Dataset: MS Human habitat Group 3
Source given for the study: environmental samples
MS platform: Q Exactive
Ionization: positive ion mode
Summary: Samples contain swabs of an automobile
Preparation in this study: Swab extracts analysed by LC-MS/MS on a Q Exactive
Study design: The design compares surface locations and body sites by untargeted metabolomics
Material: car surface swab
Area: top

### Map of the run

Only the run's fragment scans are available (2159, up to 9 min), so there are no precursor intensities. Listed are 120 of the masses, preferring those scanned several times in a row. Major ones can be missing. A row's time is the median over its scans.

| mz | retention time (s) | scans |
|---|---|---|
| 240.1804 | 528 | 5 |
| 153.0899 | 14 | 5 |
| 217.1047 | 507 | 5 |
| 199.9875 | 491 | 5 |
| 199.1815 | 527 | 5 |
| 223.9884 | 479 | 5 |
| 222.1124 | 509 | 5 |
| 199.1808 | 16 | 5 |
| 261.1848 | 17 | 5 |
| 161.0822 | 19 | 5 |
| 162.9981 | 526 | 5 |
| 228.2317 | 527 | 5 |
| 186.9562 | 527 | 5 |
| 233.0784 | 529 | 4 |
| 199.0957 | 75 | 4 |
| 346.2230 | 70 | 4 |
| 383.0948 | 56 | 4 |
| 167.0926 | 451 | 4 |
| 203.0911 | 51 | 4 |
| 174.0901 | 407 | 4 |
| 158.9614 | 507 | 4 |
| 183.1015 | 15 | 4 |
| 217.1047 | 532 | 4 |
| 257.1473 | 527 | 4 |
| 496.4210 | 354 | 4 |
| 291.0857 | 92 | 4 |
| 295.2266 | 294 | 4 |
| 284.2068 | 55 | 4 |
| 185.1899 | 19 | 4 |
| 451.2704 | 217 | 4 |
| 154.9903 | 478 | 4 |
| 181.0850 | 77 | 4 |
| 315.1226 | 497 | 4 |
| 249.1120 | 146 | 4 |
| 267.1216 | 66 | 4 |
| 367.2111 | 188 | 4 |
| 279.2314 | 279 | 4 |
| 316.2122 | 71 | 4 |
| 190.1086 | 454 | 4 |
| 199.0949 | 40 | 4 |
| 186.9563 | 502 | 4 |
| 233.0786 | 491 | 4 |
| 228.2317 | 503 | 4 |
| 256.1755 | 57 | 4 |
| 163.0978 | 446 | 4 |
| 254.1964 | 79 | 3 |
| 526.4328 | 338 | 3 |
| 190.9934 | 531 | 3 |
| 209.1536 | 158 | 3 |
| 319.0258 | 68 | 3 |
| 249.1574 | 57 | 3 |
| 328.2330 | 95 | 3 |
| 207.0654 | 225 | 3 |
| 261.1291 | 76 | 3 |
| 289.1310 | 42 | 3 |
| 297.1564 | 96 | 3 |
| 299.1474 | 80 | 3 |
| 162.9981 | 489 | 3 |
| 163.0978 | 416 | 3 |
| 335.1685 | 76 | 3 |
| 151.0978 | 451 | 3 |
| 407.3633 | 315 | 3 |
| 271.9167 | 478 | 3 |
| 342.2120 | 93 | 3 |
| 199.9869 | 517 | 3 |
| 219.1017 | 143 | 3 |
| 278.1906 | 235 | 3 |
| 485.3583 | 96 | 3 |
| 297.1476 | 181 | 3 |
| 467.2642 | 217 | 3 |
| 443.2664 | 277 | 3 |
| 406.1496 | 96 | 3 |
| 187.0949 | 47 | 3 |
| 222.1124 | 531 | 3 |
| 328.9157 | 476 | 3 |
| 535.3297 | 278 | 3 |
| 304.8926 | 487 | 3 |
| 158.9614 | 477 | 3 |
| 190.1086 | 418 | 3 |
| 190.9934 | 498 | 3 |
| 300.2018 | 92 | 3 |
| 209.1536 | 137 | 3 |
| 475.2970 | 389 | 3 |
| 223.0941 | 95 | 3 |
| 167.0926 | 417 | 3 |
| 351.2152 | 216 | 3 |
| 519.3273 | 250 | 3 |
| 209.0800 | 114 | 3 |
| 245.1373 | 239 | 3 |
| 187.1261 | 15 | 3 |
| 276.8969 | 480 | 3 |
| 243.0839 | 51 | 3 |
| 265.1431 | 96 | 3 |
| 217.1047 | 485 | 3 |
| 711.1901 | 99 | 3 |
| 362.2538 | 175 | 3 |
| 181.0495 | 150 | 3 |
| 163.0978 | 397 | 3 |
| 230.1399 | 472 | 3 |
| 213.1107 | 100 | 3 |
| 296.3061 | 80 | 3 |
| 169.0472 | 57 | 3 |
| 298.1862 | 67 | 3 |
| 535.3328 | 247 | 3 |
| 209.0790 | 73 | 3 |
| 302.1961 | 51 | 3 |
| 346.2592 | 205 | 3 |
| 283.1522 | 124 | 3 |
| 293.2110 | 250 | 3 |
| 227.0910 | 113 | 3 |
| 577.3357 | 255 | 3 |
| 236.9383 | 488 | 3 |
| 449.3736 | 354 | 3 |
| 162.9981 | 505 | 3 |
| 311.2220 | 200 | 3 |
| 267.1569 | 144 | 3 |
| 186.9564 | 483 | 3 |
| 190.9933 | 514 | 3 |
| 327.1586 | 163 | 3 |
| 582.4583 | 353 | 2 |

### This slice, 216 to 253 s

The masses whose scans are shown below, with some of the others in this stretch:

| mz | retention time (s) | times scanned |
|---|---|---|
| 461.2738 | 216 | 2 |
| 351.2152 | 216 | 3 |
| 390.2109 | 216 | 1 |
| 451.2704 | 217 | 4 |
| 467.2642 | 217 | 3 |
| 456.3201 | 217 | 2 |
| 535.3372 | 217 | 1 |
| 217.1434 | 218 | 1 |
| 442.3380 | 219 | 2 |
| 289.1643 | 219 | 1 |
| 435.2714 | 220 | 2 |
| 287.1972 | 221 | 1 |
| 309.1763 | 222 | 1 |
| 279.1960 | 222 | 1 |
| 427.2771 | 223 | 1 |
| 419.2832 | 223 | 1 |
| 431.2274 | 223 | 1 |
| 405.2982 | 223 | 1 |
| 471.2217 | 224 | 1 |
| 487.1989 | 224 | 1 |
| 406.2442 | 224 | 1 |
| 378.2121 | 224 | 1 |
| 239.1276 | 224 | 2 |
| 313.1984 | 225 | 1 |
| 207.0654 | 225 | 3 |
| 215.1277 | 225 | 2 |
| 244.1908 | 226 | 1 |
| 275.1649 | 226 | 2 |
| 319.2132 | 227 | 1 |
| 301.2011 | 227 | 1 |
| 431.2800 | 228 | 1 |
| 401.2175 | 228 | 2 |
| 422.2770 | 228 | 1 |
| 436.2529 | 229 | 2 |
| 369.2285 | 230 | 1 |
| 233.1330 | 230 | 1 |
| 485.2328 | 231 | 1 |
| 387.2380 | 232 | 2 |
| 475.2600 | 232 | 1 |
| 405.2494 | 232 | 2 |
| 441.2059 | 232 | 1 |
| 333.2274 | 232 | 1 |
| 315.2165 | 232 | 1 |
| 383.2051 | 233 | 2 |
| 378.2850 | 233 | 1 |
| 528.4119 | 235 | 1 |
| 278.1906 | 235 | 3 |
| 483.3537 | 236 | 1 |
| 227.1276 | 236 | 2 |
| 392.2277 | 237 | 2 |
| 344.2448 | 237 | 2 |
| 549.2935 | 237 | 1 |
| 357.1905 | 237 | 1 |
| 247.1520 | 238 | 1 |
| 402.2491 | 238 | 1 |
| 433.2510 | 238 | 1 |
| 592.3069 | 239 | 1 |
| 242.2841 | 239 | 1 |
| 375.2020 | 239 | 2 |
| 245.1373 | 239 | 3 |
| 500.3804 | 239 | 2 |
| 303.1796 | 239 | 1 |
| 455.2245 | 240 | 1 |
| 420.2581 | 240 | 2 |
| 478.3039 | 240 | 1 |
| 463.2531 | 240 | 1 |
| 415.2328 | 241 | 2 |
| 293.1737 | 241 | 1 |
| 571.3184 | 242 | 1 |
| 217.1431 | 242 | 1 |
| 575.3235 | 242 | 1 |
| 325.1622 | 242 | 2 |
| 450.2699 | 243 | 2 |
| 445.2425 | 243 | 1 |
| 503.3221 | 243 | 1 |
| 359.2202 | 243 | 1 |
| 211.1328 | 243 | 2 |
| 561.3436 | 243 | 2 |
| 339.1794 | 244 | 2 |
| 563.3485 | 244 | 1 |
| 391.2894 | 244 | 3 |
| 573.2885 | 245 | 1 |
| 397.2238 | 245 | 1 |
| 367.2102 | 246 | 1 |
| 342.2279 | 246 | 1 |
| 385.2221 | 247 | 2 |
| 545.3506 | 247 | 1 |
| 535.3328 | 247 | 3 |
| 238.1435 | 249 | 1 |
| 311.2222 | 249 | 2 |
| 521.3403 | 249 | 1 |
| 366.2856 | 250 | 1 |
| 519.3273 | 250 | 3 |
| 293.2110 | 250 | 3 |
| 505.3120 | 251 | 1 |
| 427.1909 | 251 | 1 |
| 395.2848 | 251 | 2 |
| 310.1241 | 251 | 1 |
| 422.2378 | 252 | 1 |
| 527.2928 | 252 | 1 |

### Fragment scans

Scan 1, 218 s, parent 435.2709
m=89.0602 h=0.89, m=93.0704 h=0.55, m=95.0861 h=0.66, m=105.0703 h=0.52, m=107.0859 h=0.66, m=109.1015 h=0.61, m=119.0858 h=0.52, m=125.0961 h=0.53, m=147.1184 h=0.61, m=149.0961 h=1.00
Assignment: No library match. Formula candidates: C20H39N2O8+, score 0.20; C23H40NaO6+, score 0.20. Low-mass fragments fit 149.0961 C10H13O+, 109.1015 C8H13+, 107.0859 C8H11+, 95.0861 C7H11+, 89.0602 C4H9O2+. Often a marker: 89.0602 (polyethylene glycol unit); isomers are possible.

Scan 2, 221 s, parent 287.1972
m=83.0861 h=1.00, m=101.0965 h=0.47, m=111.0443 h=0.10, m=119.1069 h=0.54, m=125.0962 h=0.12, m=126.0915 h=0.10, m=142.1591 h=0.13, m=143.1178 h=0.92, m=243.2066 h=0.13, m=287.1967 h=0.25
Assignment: Ion C14H27N2O4+, likely [M+H]+ of C14H26N2O4; structure open.

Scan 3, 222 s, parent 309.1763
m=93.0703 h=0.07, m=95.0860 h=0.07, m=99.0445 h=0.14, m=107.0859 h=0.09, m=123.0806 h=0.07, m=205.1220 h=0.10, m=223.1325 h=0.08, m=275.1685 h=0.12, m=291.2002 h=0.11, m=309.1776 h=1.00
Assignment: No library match. Formula: undetermined. Low-mass fragments fit 107.0859 C8H11+, 99.0445 C5H7O2+, 95.0860 C7H11+, 93.0703 C7H9+.

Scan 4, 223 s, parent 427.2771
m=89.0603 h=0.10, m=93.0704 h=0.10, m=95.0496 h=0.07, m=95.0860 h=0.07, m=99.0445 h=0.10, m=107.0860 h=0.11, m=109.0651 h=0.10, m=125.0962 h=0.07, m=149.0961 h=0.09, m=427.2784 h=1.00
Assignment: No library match. Formula: undetermined. Low-mass fragments fit 109.0651 C7H9O+, 107.0860 C8H11+, 99.0445 C5H7O2+, 93.0704 C7H9+, 89.0603 C4H9O2+. Often a marker: 89.0603 (polyethylene glycol unit); isomers are possible.

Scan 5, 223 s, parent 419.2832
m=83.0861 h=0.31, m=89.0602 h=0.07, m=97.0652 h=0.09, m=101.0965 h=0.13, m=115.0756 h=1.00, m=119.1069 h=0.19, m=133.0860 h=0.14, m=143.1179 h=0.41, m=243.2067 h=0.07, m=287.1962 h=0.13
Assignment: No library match. Formula: undetermined. Low-mass fragments fit 143.1179 C7H15N2O+, 119.1069 C6H15O2+, 115.0756 C6H11O2+, 101.0965 C6H13O+, 83.0861 C6H11+.

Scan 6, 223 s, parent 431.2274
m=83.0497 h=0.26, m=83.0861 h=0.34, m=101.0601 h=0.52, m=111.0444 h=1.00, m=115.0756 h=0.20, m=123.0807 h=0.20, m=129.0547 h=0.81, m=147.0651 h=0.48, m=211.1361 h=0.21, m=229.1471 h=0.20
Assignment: Ion formula probably C21H35O9+. This scan alone may not settle the call.

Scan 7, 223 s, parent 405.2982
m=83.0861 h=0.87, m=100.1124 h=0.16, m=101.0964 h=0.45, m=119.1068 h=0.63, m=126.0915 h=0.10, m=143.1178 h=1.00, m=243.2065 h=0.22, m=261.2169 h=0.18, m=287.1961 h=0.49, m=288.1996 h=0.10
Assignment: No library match. Formula: undetermined. Low-mass fragments fit 143.1178 C7H15N2O+, 119.1068 C6H15O2+, 101.0964 C6H13O+, 100.1124 C6H14N+, 83.0861 C6H11+.

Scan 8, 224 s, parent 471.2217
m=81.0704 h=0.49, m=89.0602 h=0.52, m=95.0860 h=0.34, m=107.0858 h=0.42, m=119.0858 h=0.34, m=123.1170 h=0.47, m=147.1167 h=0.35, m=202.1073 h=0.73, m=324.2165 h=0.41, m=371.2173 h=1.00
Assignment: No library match. Formula: undetermined. Precursor loses C12H20O10 to 147.1167. Low-mass fragments fit 147.1167 C11H15+, 123.1170 C9H15+, 107.0858 C8H11+, 89.0602 C4H9O2+, 81.0704 C6H9+. Often a marker: 89.0602 (polyethylene glycol unit); isomers are possible.

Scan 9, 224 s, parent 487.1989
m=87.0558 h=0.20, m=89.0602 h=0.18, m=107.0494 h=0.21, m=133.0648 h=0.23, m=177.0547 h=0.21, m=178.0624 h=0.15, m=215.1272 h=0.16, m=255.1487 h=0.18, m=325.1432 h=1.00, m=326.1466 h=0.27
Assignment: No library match. Formula: undetermined. Low-mass fragments fit 107.0494 C7H7O+, 89.0602 C4H9O2+, 87.0558 C3H7N2O+. Often a marker: 89.0602 (polyethylene glycol unit); isomers are possible.

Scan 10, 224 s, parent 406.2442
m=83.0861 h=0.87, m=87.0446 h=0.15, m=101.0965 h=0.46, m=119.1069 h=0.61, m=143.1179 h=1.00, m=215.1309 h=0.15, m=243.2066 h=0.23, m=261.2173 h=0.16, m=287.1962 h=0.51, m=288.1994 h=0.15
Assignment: Ion C19H36NO8+, likely [M+NH4]+ of C19H32O8; structure open. This scan alone may not settle the call.

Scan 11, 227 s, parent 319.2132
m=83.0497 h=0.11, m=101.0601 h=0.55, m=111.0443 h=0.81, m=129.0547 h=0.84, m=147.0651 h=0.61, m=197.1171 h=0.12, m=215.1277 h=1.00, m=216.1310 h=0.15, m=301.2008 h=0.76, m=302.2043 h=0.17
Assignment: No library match. Formula: undetermined. Low-mass fragments fit 129.0547 C6H9O3+, 111.0443 C6H7O2+, 101.0601 C5H9O2+, 83.0497 C5H7O+.

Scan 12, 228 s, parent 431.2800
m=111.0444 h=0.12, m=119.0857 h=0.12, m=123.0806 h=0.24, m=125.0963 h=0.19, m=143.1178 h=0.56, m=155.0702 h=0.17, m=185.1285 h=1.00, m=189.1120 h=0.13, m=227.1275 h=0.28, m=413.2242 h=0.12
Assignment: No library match. Formula: undetermined. Low-mass fragments fit 155.0702 C8H11O3+, 143.1178 C7H15N2O+, 125.0963 C8H13O+, 119.0857 C9H11+, 111.0444 C6H7O2+.

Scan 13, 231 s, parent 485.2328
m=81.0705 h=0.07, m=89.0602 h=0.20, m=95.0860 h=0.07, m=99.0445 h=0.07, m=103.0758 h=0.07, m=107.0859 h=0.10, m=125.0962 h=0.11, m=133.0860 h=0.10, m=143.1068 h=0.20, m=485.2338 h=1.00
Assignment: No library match. Formula: undetermined. Low-mass fragments fit 143.1068 C8H15O2+, 125.0962 C8H13O+, 107.0859 C8H11+, 89.0602 C4H9O2+, 81.0705 C6H9+. Often a marker: 89.0602 (polyethylene glycol unit); isomers are possible.

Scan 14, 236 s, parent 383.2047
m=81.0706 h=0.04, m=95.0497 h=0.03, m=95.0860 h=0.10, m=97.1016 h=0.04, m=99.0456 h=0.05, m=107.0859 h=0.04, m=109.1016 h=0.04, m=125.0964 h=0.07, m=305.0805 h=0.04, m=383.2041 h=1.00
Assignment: Ion formula probably C18H32NaO7+. The call may need more than this one scan.
Candidates for C18H32O7 [M+Na]+, with the chance of each: Tributyl citrate, CCCCOC(=O)CC(O)(CC(=O)OCCCC)C(=O)OCCCC: 0.43; something else: 0.57

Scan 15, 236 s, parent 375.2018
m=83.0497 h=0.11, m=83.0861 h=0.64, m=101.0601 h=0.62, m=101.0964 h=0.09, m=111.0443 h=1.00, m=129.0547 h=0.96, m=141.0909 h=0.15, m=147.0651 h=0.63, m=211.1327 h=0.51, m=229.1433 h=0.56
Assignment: Ion C18H31O8+, likely [M+H]+ of C18H30O8; structure open.
Candidates for C18H30O8 [M+H]+, with the chance of each: 6-[6-(5-carboxypentanoyloxy)hexoxy]-6-oxohexanoic acid, O=C(O)CCCCC(=O)OCCCCCCOC(=O)CCCCC(=O)O: 0.10; something else: 0.90

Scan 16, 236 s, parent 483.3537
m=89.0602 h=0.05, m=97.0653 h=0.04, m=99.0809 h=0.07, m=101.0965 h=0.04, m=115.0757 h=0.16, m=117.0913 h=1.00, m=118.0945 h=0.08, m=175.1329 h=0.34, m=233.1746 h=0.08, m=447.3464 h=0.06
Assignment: Assigned ions: 233.1746 C12H25O4+, 175.1329 C9H19O3+, 117.0913 C6H13O2+, 115.0757 C6H11O2+. [M+H]+ of C24H50O9; best candidate, uncertain: PPG (8), CC(O)COC(C)COC(C)COC(C)COC(C)COC(C)COC(C)COC(C)CO. Class: Organooxygen compounds.
Candidates for C24H50O9 [M+H]+, with the chance of each: PPG (8), CC(O)COC(C)COC(C)COC(C)COC(C)COC(C)COC(C)COC(C)CO: 0.61; OCCCOCCCOCCCOCCCOCCCOCCCOCCCOCCCO: 0.03; CC(O)COC(C)COC(C)COC(C)COCC(C)OCC(C)OCC(C)OCC(C)O: 0.03; something else: 0.33

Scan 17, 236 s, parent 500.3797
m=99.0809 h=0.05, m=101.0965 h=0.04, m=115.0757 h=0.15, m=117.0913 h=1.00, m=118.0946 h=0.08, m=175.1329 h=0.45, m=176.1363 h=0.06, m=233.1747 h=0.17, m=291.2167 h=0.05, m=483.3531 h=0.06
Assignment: Appears at about the same time as scan 16, and together they fit one molecule, C24H50O9, as [M+H]+ there and [M+NH4]+ here. [M+NH4]+ of C24H50O9, probably PPG (8), CC(O)COC(C)COC(C)COC(C)COC(C)COC(C)COC(C)COC(C)CO.
Candidates for C24H50O9 [M+NH4]+, with the chance of each: PPG (8), CC(O)COC(C)COC(C)COC(C)COC(C)COC(C)COC(C)COC(C)CO: 0.76; OCCCOCCCOCCCOCCCOCCCOCCCOCCCOCCCO: 0.05; CC(O)COC(C)COC(C)COC(C)COCC(C)OCC(C)OCC(C)OCC(C)O: 0.04; something else: 0.15

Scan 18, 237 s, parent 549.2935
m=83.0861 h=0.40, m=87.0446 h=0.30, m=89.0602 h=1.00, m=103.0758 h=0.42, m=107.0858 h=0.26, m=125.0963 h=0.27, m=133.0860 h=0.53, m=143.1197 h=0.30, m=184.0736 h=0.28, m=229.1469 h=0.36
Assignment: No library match. Formula candidates: C25H46N2O9P+, score 0.44. Low-mass fragments fit 125.0963 C8H13O+, 103.0758 C5H11O2+, 89.0602 C4H9O2+, 87.0446 C4H7O2+, 83.0861 C6H11+. Often a marker: 89.0602 (polyethylene glycol unit); isomers are possible.

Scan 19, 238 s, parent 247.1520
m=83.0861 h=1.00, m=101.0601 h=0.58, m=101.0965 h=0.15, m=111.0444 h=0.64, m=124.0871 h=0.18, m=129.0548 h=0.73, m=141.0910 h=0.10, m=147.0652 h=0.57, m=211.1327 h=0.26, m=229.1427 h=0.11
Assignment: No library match. Formula candidates: C8H19N6O3+, score 0.21. Precursor loses H2O to 229.1427. Low-mass fragments fit 141.0910 C8H13O2+, 124.0871 C6H10N3+, 83.0861 C6H11+.

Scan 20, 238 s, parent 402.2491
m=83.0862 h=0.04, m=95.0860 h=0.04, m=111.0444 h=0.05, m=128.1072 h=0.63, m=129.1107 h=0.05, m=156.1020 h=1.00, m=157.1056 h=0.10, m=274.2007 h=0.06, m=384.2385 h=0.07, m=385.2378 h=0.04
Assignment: Fragment formulas: 384.2385 C20H34NO6+, 156.1020 C8H14NO2+, 128.1072 C7H14NO+, 111.0444 C6H7O2+. Ion formula probably C20H36NO7+.

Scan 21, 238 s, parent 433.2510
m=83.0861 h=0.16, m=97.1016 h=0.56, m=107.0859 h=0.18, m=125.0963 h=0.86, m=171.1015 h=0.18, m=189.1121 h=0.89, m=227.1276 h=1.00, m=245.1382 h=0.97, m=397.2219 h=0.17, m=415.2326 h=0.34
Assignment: Likely magnesium adduct ion: MgC18H39N3O5S+.

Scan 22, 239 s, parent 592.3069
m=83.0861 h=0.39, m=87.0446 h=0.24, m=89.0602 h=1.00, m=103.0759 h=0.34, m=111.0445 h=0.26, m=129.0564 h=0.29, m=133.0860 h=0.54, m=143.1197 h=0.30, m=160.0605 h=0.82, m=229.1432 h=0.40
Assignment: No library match. Formula: undetermined. Low-mass fragments fit 111.0445 C6H7O2+, 103.0759 C5H11O2+, 89.0602 C4H9O2+, 87.0446 C4H7O2+, 83.0861 C6H11+. Often a marker: 89.0602 (polyethylene glycol unit); isomers are possible.

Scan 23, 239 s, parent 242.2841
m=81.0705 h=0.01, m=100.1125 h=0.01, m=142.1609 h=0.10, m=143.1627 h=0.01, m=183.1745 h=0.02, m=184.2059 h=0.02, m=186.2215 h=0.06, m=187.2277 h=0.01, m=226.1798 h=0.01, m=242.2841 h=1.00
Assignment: Composition C16H36N+; not identified further. This scan alone may not settle the call.

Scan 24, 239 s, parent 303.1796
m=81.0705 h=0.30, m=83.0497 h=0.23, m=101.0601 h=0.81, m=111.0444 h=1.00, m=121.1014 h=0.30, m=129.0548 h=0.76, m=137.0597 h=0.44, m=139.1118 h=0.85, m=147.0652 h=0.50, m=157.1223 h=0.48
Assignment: Composition C15H27O6+; not identified further.

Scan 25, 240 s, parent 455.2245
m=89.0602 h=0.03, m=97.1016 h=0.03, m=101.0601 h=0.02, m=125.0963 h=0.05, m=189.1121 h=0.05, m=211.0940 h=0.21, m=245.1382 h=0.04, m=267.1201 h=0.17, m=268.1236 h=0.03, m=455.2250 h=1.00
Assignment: Assigned ions: 267.1201 C12H20NaO5+, 211.0940 C9H16NaO4+, 189.1121 C9H17O4+, 125.0963 C8H13O+. Ion formula probably C21H36NaO9+.

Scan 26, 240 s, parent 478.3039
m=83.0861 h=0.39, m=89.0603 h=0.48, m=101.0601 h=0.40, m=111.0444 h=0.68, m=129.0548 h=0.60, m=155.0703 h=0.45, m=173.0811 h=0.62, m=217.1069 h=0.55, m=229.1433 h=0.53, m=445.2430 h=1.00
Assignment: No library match. Formula: undetermined. Low-mass fragments fit 155.0703 C8H11O3+, 129.0548 C6H9O3+, 111.0444 C6H7O2+, 101.0601 C5H9O2+, 89.0603 C4H9O2+. Often a marker: 89.0603 (polyethylene glycol unit); isomers are possible.

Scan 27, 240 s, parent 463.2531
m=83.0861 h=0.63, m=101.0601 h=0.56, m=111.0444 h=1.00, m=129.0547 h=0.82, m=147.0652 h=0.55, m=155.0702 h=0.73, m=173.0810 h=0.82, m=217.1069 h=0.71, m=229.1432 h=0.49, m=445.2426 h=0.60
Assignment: Ion formula probably C22H39O10+.

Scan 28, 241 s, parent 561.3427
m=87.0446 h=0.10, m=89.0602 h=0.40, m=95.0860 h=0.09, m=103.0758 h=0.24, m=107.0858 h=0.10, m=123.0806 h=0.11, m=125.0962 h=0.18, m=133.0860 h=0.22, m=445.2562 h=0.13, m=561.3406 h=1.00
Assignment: Ion formula probably C32H49O8+.
Candidates for C32H48O8 [M+H]+, with the chance of each: Cucurbitacin q1, CC(=O)OC(C)(C)C=CC(=O)C(C)(O)C1C(O)CC2(C)C3CC=C4C(CC(O)C(O)C4(C)C)C3(C)C(=O)CC12C: 0.15; something else: 0.85

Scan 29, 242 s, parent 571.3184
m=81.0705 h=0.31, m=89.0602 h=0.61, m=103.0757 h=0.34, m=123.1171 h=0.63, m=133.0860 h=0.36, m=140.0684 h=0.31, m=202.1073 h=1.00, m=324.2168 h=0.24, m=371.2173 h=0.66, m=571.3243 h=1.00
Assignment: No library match. Formula: undetermined. Low-mass fragments fit 123.1171 C9H15+, 103.0757 C5H11O2+, 89.0602 C4H9O2+, 81.0705 C6H9+. Often a marker: 89.0602 (polyethylene glycol unit); isomers are possible.

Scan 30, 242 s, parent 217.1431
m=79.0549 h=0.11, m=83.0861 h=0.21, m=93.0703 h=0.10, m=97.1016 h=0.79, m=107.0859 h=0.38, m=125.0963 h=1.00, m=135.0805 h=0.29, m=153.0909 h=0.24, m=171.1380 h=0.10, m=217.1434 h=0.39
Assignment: Fragment formulas: 153.0909 C9H13O2+, 125.0963 C8H13O+, 107.0859 C8H11+, 97.1016 C7H13+. A weak lead: MG 8:0;O, C11H22O5, [M+H-H2O]+.

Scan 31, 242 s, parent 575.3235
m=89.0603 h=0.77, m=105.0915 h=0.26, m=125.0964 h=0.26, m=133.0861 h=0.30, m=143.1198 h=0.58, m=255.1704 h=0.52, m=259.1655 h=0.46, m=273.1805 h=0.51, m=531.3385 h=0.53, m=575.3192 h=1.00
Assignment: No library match. Formula: undetermined. Low-mass fragments fit 125.0964 C8H13O+, 105.0915 C5H13O2+, 89.0603 C4H9O2+. Often a marker: 89.0603 (polyethylene glycol unit); isomers are possible.

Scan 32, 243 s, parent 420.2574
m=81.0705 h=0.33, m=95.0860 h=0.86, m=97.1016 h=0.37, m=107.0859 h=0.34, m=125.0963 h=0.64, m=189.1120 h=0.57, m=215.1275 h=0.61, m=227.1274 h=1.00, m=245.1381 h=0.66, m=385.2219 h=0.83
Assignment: Assigned ions: 385.2219 C20H33O7+, 245.1381 C12H21O5+, 227.1274 C12H19O4+, 95.0860 C7H11+. Ion formula probably C20H38NO8+.

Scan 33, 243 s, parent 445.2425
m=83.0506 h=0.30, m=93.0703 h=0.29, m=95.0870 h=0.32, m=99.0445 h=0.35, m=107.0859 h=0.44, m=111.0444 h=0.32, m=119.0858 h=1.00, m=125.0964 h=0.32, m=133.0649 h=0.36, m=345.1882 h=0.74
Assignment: Ion formula probably C22H37O9+. Another ion of the same compound would help confirm this.

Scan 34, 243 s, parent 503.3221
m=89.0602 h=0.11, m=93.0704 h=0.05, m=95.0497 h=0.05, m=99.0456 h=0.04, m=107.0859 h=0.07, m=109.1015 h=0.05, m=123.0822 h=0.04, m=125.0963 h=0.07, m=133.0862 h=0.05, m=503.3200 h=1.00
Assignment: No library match. Formula: undetermined. Low-mass fragments fit 125.0963 C8H13O+, 109.1015 C8H13+, 107.0859 C8H11+, 95.0497 C6H7O+, 89.0602 C4H9O2+. Often a marker: 89.0602 (polyethylene glycol unit); isomers are possible.

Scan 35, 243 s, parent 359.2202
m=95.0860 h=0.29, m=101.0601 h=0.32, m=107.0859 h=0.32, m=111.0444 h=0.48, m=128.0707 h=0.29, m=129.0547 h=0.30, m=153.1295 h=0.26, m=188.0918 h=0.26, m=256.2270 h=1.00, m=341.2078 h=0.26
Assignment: Ion formula probably C22H31O4+. This scan alone may not settle the call.

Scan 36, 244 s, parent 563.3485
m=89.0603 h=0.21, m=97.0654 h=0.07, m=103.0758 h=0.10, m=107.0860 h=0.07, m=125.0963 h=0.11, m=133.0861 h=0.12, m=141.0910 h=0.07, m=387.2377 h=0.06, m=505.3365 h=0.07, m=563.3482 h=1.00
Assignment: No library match. Formula: undetermined. Low-mass fragments fit 125.0963 C8H13O+, 107.0860 C8H11+, 103.0758 C5H11O2+, 97.0654 C6H9O+, 89.0603 C4H9O2+. Often a marker: 89.0603 (polyethylene glycol unit); isomers are possible.

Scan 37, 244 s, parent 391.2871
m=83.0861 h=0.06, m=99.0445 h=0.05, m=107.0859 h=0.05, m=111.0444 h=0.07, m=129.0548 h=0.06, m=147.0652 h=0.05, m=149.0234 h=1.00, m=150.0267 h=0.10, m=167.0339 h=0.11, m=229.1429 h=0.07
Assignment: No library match. Formula candidates: C21H43O4S+, score 0.28. Low-mass fragments fit 129.0548 C6H9O3+, 111.0444 C6H7O2+, 83.0861 C6H11+.

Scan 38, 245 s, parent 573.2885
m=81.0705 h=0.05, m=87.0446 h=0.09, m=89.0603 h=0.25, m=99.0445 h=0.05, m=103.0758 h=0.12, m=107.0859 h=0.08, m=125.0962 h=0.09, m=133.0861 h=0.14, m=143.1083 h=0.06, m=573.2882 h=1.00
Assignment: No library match. Formula candidates: C28H45O12+, score 0.21; C26H46NaO12+, score 0.09. Low-mass fragments fit 125.0962 C8H13O+, 107.0859 C8H11+, 103.0758 C5H11O2+, 89.0603 C4H9O2+, 87.0446 C4H7O2+. Often a marker: 89.0603 (polyethylene glycol unit); isomers are possible.

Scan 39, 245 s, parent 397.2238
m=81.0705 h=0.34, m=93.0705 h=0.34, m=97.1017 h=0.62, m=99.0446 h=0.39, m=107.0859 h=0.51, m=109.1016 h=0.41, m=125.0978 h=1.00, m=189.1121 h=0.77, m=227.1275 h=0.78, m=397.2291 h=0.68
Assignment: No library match. Formula: undetermined. Low-mass fragments fit 109.1016 C8H13+, 107.0859 C8H11+, 99.0446 C5H7O2+, 97.1017 C7H13+, 81.0705 C6H9+.

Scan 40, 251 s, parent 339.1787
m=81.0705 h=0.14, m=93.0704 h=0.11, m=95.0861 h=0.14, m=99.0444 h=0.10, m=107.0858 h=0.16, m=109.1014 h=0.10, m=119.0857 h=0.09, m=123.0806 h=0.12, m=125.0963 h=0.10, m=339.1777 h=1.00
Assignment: Ion formula probably C16H28NaO6+. Another ion of the same compound would help confirm this.

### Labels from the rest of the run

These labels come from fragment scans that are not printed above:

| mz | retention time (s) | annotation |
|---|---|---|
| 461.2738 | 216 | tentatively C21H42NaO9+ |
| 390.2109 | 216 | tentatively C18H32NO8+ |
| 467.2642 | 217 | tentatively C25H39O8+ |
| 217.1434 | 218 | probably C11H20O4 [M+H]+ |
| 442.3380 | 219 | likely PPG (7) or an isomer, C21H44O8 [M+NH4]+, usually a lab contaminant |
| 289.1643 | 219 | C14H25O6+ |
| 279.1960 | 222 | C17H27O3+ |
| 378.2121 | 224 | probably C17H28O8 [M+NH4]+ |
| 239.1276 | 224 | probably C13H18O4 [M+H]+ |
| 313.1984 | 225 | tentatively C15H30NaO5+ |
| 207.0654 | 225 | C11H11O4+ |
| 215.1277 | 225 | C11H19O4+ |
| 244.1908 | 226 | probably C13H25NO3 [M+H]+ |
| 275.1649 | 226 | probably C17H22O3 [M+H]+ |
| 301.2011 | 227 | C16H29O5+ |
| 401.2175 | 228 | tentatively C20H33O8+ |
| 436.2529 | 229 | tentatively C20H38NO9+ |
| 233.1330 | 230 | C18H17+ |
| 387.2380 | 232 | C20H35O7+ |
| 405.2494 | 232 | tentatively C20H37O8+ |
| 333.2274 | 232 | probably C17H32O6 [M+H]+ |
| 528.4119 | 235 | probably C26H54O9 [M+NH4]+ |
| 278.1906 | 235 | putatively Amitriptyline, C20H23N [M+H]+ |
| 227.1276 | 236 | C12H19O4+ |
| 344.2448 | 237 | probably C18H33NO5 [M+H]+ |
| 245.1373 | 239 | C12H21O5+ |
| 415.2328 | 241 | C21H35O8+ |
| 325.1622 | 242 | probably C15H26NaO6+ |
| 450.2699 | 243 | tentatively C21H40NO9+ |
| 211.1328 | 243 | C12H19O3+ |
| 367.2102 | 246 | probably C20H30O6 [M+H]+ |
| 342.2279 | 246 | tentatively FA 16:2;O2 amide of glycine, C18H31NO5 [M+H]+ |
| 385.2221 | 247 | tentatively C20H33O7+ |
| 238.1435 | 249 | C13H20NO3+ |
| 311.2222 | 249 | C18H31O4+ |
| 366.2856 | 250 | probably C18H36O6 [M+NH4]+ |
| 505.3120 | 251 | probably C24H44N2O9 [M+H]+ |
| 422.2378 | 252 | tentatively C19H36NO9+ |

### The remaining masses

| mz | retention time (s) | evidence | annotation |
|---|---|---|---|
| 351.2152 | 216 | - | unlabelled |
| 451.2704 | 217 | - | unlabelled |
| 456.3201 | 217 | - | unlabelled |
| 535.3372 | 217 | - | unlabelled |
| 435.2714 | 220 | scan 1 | unlabelled |
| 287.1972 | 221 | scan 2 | probably C14H26N2O4 [M+H]+ |
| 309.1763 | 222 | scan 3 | unlabelled |
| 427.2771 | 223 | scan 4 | unlabelled |
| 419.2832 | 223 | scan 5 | unlabelled |
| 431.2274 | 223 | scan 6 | tentatively C21H35O9+ |
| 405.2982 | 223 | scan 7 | unlabelled |
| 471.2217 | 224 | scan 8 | unlabelled |
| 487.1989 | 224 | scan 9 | unlabelled |
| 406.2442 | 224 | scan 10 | probably C19H32O8 [M+NH4]+ |
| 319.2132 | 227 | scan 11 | unlabelled |
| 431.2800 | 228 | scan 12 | unlabelled |
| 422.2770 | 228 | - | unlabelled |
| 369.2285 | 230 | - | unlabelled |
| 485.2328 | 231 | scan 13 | unlabelled |
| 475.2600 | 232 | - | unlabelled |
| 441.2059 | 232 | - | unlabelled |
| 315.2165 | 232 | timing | probably [M+H-H2O]+ of the molecule that gives 333.2274 (C17H32O6) |
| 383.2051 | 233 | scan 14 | tentatively C18H32NaO7+ |
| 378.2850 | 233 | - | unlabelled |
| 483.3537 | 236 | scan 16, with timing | probably [M+H]+ of the molecule that gives 500.3804 (likely PPG (8)), usually a lab contaminant |
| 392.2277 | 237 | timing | probably [M+NH4]+ of the molecule that gives 375.2020 (C18H30O8) |
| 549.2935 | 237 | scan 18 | unlabelled |
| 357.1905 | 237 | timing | probably [M+H-H2O]+ of the molecule that gives 375.2020 (C18H30O8) |
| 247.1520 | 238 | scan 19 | unlabelled |
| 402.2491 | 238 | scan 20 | tentatively C20H36NO7+ |
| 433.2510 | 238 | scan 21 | probably a magnesium adduct ion |
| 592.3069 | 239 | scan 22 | unlabelled |
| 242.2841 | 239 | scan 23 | probably C16H36N+ |
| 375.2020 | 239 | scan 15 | probably C18H30O8 [M+H]+ |
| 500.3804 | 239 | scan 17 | likely PPG (8), C24H50O9 [M+NH4]+, usually a lab contaminant |
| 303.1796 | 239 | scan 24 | C15H27O6+ |
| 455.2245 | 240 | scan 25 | tentatively C21H36NaO9+ |
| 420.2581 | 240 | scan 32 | tentatively C20H38NO8+ |
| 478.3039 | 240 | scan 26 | unlabelled |
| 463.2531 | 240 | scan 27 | tentatively C22H39O10+ |
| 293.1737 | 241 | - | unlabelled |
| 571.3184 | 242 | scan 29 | unlabelled |
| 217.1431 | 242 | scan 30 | tentatively MG 8:0;O, C11H22O5 [M+H-H2O]+ |
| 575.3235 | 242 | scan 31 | unlabelled |
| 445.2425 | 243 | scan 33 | tentatively C22H37O9+ |
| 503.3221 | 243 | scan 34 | unlabelled |
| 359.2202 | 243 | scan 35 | tentatively C22H31O4+ |
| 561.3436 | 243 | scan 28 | tentatively C32H49O8+ |
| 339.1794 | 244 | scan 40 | tentatively C16H28NaO6+ |
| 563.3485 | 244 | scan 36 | unlabelled |
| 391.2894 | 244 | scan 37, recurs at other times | unlabelled (perhaps background, or a peak's tail) |
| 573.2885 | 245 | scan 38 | unlabelled |
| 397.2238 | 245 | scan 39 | unlabelled |
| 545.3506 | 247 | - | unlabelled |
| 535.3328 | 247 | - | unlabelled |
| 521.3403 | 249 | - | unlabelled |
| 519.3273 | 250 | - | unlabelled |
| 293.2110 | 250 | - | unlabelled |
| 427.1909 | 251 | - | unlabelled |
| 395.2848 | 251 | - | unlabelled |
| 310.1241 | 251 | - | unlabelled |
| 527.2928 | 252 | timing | probably [M+Na]+ of the molecule that gives 505.3120 (C24H44N2O9) |

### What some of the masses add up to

- At 232 s, 2 masses probably come from one molecule, C17H32O6: 333.2274 [M+H]+ and 315.2165 [M+H-H2O]+.
- At 239 s, 3 masses probably come from one molecule, C18H30O8: 375.2020 [M+H]+, 392.2277 [M+NH4]+ and 357.1905 [M+H-H2O]+.
- At 239 s, 2 masses probably come from one molecule, likely PPG (8) (C24H50O9), usually a lab contaminant: 500.3804 [M+NH4]+ and 483.3537 [M+H]+.
- At 251 s, 2 masses probably come from one molecule, C24H44N2O9: 505.3120 [M+H]+ and 527.2928 [M+Na]+.